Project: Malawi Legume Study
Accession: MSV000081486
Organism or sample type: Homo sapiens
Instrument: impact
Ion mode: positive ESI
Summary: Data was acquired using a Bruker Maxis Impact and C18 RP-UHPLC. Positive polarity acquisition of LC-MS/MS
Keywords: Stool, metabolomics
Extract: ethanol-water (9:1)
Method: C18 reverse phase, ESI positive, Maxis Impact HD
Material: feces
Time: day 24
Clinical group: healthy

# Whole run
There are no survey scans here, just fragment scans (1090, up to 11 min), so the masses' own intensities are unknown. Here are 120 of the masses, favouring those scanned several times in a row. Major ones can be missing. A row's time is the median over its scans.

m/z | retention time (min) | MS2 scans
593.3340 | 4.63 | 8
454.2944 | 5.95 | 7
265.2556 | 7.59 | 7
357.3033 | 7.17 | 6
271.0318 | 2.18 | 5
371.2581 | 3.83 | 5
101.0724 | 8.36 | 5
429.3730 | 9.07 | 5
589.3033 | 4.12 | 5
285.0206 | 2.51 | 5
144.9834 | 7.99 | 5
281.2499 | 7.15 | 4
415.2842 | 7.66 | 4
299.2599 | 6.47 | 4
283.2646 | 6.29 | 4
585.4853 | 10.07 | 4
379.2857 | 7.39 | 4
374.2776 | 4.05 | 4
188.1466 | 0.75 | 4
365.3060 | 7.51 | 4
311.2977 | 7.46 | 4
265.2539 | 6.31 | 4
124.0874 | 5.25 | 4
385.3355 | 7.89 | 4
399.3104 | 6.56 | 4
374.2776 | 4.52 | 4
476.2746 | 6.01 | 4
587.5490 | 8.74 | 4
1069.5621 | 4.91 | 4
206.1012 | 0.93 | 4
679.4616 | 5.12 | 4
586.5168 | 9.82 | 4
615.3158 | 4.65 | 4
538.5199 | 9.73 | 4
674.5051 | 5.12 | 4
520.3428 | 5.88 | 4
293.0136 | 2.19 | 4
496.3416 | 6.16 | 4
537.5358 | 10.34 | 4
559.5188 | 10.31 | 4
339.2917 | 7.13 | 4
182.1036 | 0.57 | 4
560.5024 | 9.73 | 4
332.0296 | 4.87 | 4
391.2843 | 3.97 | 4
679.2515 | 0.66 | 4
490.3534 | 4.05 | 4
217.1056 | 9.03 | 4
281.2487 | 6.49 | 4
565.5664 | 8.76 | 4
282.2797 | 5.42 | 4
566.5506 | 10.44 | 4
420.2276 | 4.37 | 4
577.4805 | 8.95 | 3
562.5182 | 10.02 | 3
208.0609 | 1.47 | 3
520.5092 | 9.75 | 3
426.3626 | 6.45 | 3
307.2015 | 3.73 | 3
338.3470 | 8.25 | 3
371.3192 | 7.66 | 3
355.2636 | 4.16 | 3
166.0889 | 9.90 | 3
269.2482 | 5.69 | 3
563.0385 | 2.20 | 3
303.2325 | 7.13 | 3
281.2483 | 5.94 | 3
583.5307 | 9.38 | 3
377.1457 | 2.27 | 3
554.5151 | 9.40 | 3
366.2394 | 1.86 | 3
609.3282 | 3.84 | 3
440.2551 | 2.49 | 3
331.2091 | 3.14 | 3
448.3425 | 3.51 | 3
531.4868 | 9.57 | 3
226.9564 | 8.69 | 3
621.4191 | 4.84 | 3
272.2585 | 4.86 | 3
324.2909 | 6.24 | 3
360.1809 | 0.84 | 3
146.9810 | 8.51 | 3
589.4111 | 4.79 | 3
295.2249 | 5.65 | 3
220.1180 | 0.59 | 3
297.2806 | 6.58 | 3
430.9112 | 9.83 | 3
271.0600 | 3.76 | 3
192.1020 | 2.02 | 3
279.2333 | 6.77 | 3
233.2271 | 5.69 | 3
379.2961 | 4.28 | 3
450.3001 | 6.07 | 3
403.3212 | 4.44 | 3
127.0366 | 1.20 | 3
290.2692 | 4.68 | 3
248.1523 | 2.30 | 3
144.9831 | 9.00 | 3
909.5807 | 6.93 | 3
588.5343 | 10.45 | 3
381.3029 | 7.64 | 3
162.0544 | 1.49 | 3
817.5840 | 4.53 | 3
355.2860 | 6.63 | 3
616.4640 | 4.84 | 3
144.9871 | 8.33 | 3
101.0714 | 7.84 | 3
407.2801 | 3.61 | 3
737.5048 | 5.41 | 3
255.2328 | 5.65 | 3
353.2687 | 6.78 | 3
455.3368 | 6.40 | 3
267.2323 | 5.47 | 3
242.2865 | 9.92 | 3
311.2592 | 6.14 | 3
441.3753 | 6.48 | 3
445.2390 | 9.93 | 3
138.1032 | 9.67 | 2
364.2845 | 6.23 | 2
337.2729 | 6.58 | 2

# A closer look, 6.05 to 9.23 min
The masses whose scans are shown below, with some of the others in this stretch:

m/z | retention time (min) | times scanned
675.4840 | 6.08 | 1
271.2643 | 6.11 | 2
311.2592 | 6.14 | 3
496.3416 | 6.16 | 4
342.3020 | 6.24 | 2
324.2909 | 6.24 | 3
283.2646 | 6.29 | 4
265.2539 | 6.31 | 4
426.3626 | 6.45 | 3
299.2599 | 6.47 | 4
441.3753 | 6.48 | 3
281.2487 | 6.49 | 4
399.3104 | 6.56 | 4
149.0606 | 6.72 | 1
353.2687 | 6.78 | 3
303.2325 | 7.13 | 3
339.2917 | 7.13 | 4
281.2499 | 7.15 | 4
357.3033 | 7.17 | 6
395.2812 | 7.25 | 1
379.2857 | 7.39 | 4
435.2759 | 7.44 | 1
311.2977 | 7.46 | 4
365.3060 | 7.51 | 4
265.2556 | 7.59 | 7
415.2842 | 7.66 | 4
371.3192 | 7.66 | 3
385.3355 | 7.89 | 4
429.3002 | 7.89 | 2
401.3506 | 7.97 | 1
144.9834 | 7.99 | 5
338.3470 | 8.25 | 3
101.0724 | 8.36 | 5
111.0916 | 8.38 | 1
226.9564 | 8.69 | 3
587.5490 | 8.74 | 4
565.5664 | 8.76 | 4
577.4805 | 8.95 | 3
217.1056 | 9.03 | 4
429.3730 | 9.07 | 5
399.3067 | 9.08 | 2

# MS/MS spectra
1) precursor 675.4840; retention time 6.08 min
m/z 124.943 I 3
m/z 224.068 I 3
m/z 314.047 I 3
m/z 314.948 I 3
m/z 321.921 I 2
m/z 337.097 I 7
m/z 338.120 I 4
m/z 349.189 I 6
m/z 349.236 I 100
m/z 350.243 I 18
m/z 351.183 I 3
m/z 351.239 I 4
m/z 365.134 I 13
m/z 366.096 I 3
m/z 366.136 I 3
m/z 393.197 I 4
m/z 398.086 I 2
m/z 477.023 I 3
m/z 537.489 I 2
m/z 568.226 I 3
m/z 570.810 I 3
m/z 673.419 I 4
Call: Best ion formula, uncertain: C38H68NaO8+. Estimated probability 0.64.

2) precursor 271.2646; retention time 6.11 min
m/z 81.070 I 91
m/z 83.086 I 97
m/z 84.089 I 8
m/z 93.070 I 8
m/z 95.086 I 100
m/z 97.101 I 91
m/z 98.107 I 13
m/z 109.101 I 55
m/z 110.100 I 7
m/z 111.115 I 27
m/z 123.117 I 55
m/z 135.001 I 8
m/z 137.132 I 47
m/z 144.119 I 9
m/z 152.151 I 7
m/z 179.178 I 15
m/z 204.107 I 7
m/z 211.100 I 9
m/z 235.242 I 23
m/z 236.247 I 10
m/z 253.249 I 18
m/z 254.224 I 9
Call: Assigned product ions: 95.086 C7H11+, 83.086 C6H11+. Ion formula C17H35O2+; adduct and structure open. Estimated probability 1.00.

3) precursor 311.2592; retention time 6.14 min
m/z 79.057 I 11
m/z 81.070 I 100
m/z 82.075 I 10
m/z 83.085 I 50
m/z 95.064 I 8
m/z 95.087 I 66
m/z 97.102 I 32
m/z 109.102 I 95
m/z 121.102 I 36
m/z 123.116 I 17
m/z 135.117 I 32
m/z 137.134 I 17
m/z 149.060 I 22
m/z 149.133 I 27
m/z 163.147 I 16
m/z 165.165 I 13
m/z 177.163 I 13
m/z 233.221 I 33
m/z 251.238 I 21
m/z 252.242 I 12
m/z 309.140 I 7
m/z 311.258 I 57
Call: Fragment formulas: 109.102 C8H13+, 95.087 C7H11+, 81.070 C6H9+. Ion formula C19H35O3+; adduct and structure open. Estimated probability 1.00.

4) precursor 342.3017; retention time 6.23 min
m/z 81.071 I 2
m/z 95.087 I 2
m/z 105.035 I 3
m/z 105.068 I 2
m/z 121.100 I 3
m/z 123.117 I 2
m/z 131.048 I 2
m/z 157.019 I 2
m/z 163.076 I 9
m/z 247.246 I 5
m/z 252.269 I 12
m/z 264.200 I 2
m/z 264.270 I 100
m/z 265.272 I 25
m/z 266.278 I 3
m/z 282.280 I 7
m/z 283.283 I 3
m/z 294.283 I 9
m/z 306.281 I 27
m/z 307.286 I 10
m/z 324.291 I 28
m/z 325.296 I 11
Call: Fragments: 324.291 C20H38NO2+, 306.281 C20H36NO+, 264.270 C18H34N+. C20H39NO3, [M+H]+: Cer 18:1;O2/2:0 or an isomer (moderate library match).

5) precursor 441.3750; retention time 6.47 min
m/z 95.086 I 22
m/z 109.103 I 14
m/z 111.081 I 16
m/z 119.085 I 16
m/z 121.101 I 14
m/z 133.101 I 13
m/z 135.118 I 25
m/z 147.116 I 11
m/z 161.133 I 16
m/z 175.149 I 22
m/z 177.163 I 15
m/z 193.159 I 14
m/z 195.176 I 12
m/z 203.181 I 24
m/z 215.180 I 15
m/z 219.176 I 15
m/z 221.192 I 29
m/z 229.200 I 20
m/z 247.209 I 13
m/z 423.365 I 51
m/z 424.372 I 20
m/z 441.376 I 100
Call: Ion formula C30H49O2+; adduct and structure open. Estimated probability 1.00.

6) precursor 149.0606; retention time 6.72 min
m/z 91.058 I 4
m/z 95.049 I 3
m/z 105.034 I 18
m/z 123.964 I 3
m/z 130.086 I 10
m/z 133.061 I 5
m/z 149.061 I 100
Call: Assigned product ions: 105.034 C7H5O+, 95.049 C6H7O+. Best ion formula, uncertain: C9H9O2+.

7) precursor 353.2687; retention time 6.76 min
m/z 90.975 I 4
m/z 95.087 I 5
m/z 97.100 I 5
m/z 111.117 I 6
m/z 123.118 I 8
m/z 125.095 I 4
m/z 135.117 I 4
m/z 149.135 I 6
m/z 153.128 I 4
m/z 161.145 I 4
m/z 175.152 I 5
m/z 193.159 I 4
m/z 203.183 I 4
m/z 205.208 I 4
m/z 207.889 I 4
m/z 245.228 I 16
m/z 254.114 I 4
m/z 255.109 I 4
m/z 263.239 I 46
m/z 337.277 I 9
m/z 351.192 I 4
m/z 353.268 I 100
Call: Fragments: 263.239 C18H31O+, 245.228 C18H29+. Ion formula C21H37O4+; adduct and structure open. Estimated probability 0.98.

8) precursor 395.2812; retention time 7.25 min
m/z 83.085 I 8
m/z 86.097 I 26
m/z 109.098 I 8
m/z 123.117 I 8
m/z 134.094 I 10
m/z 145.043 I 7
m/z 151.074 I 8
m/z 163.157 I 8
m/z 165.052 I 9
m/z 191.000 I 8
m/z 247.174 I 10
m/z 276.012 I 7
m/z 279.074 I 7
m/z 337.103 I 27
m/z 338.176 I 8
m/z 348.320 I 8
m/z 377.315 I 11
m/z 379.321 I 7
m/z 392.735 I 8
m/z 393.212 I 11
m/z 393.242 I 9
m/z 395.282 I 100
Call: Fragments with one fitting formula: 123.117 C9H15+, 86.097 C5H12N+, 83.085 C6H11+.

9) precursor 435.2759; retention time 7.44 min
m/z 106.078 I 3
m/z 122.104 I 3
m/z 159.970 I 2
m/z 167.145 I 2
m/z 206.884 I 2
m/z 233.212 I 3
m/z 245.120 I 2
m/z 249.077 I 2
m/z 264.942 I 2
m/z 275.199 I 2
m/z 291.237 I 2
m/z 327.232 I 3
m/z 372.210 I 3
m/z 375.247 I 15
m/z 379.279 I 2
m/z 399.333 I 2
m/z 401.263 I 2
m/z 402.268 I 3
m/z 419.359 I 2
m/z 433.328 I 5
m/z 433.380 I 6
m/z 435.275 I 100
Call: Best ion formula, uncertain: C23H40NaO6+. A better scan would help confirm this.

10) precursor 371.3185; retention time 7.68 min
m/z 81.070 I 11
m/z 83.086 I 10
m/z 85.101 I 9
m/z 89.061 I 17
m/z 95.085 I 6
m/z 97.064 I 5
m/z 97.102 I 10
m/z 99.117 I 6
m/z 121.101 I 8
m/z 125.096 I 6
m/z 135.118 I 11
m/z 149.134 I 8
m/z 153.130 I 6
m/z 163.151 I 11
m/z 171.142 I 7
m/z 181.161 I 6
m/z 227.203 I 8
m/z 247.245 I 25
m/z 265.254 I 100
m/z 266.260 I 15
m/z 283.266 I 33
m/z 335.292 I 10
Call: Assigned product ions: 265.254 C18H33O+, 135.118 C10H15+, 81.070 C6H9+. C22H43O4+; most likely C22H42O4 as [M+H]+. No structure assigned. Estimated probability 0.98. Likely class: Fatty Acyls.
Ranked candidates for C22H42O4 [M+H]+:
12-butanoyloxyoctadecanoic acid, CCCCCCC(CCCCCCCCCCC(=O)O)OC(=O)CCC (9%)
9-butanoyloxyoctadecanoic acid, CCCCCCCCCC(CCCCCCCC(=O)O)OC(=O)CCC (6%)
none of these (85%)

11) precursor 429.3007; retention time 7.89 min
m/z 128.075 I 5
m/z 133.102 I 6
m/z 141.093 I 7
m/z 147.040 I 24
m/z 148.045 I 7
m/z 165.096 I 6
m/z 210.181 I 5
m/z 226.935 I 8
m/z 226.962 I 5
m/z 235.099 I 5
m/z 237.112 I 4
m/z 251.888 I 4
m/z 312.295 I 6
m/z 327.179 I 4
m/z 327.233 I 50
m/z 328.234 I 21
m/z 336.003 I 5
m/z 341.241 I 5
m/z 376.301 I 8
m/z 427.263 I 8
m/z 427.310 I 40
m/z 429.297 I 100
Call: Best ion formula, uncertain: C27H41O4+. A better scan would help confirm this.

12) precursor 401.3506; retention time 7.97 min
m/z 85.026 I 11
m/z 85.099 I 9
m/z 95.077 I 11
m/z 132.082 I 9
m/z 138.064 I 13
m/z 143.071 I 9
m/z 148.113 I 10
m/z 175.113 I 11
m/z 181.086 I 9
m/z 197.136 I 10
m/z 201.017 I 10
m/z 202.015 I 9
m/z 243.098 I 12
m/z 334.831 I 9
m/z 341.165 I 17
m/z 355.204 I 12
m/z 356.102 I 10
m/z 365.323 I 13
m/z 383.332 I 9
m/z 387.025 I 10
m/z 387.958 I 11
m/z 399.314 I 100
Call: Fragments with one fitting formula: 148.113 C10H14N+, 132.082 C9H10N+.

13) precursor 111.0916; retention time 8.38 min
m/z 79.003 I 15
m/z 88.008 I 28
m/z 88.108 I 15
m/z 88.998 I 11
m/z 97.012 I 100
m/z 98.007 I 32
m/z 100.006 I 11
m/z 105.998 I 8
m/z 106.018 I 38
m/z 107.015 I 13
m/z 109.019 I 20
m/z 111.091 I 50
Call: Best ion formula, uncertain: C6H11N2+. A better scan would help confirm this. Some main peaks are unassigned, so the spectrum may be mixed.

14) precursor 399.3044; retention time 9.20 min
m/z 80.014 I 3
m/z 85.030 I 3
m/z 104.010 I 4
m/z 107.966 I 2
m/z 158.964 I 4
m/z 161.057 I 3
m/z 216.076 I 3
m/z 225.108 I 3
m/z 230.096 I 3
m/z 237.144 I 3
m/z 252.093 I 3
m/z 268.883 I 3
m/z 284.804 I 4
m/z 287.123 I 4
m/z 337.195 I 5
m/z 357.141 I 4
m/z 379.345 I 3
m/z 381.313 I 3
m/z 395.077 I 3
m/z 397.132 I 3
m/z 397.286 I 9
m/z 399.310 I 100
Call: Fragments with one fitting formula: 85.030 C4H5O2+, 80.014 C4H2NO+.

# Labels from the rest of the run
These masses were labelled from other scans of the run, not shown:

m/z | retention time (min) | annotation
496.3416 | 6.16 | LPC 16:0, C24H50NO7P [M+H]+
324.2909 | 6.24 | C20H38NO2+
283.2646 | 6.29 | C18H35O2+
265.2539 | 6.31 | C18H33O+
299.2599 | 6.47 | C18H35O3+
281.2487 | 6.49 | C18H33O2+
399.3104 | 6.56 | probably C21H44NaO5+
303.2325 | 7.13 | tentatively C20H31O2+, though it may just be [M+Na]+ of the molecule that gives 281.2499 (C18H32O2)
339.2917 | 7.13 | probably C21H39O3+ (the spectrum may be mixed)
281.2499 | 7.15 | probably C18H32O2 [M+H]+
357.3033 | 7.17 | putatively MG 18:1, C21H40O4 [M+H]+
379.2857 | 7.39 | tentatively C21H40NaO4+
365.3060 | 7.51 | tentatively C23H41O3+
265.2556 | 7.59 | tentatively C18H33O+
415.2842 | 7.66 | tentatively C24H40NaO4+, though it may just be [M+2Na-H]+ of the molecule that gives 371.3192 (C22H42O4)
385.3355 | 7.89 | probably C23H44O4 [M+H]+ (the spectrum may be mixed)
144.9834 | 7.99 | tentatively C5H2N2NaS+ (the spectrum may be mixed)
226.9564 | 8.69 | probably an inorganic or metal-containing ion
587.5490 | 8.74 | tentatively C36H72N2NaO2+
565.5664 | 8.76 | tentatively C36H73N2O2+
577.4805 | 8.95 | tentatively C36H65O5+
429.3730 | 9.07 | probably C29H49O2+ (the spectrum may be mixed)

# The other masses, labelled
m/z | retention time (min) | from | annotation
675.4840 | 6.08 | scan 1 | tentatively C38H68NaO8+
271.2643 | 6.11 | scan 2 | C17H35O2+
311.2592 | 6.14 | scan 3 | C19H35O3+
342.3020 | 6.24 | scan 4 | tentatively Cer 18:1;O2/2:0 or an isomer, C20H39NO3 [M+H]+
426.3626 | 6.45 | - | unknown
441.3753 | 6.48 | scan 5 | C30H49O2+
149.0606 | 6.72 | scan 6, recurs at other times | tentatively C9H9O2+ (perhaps background, or a peak's tail)
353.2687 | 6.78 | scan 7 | C21H37O4+
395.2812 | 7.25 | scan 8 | unknown
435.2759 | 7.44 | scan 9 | tentatively C23H40NaO6+
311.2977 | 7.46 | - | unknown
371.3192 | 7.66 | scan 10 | probably C22H42O4 [M+H]+
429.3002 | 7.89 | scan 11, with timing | tentatively C27H41O4+, though it may just be [M+2Na-H]+ of the molecule that gives 385.3355 (C23H44O4)
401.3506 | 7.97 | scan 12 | unknown
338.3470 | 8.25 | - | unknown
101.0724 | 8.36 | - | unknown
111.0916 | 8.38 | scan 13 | tentatively C6H11N2+ (the spectrum may be mixed)
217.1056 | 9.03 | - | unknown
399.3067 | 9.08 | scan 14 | unknown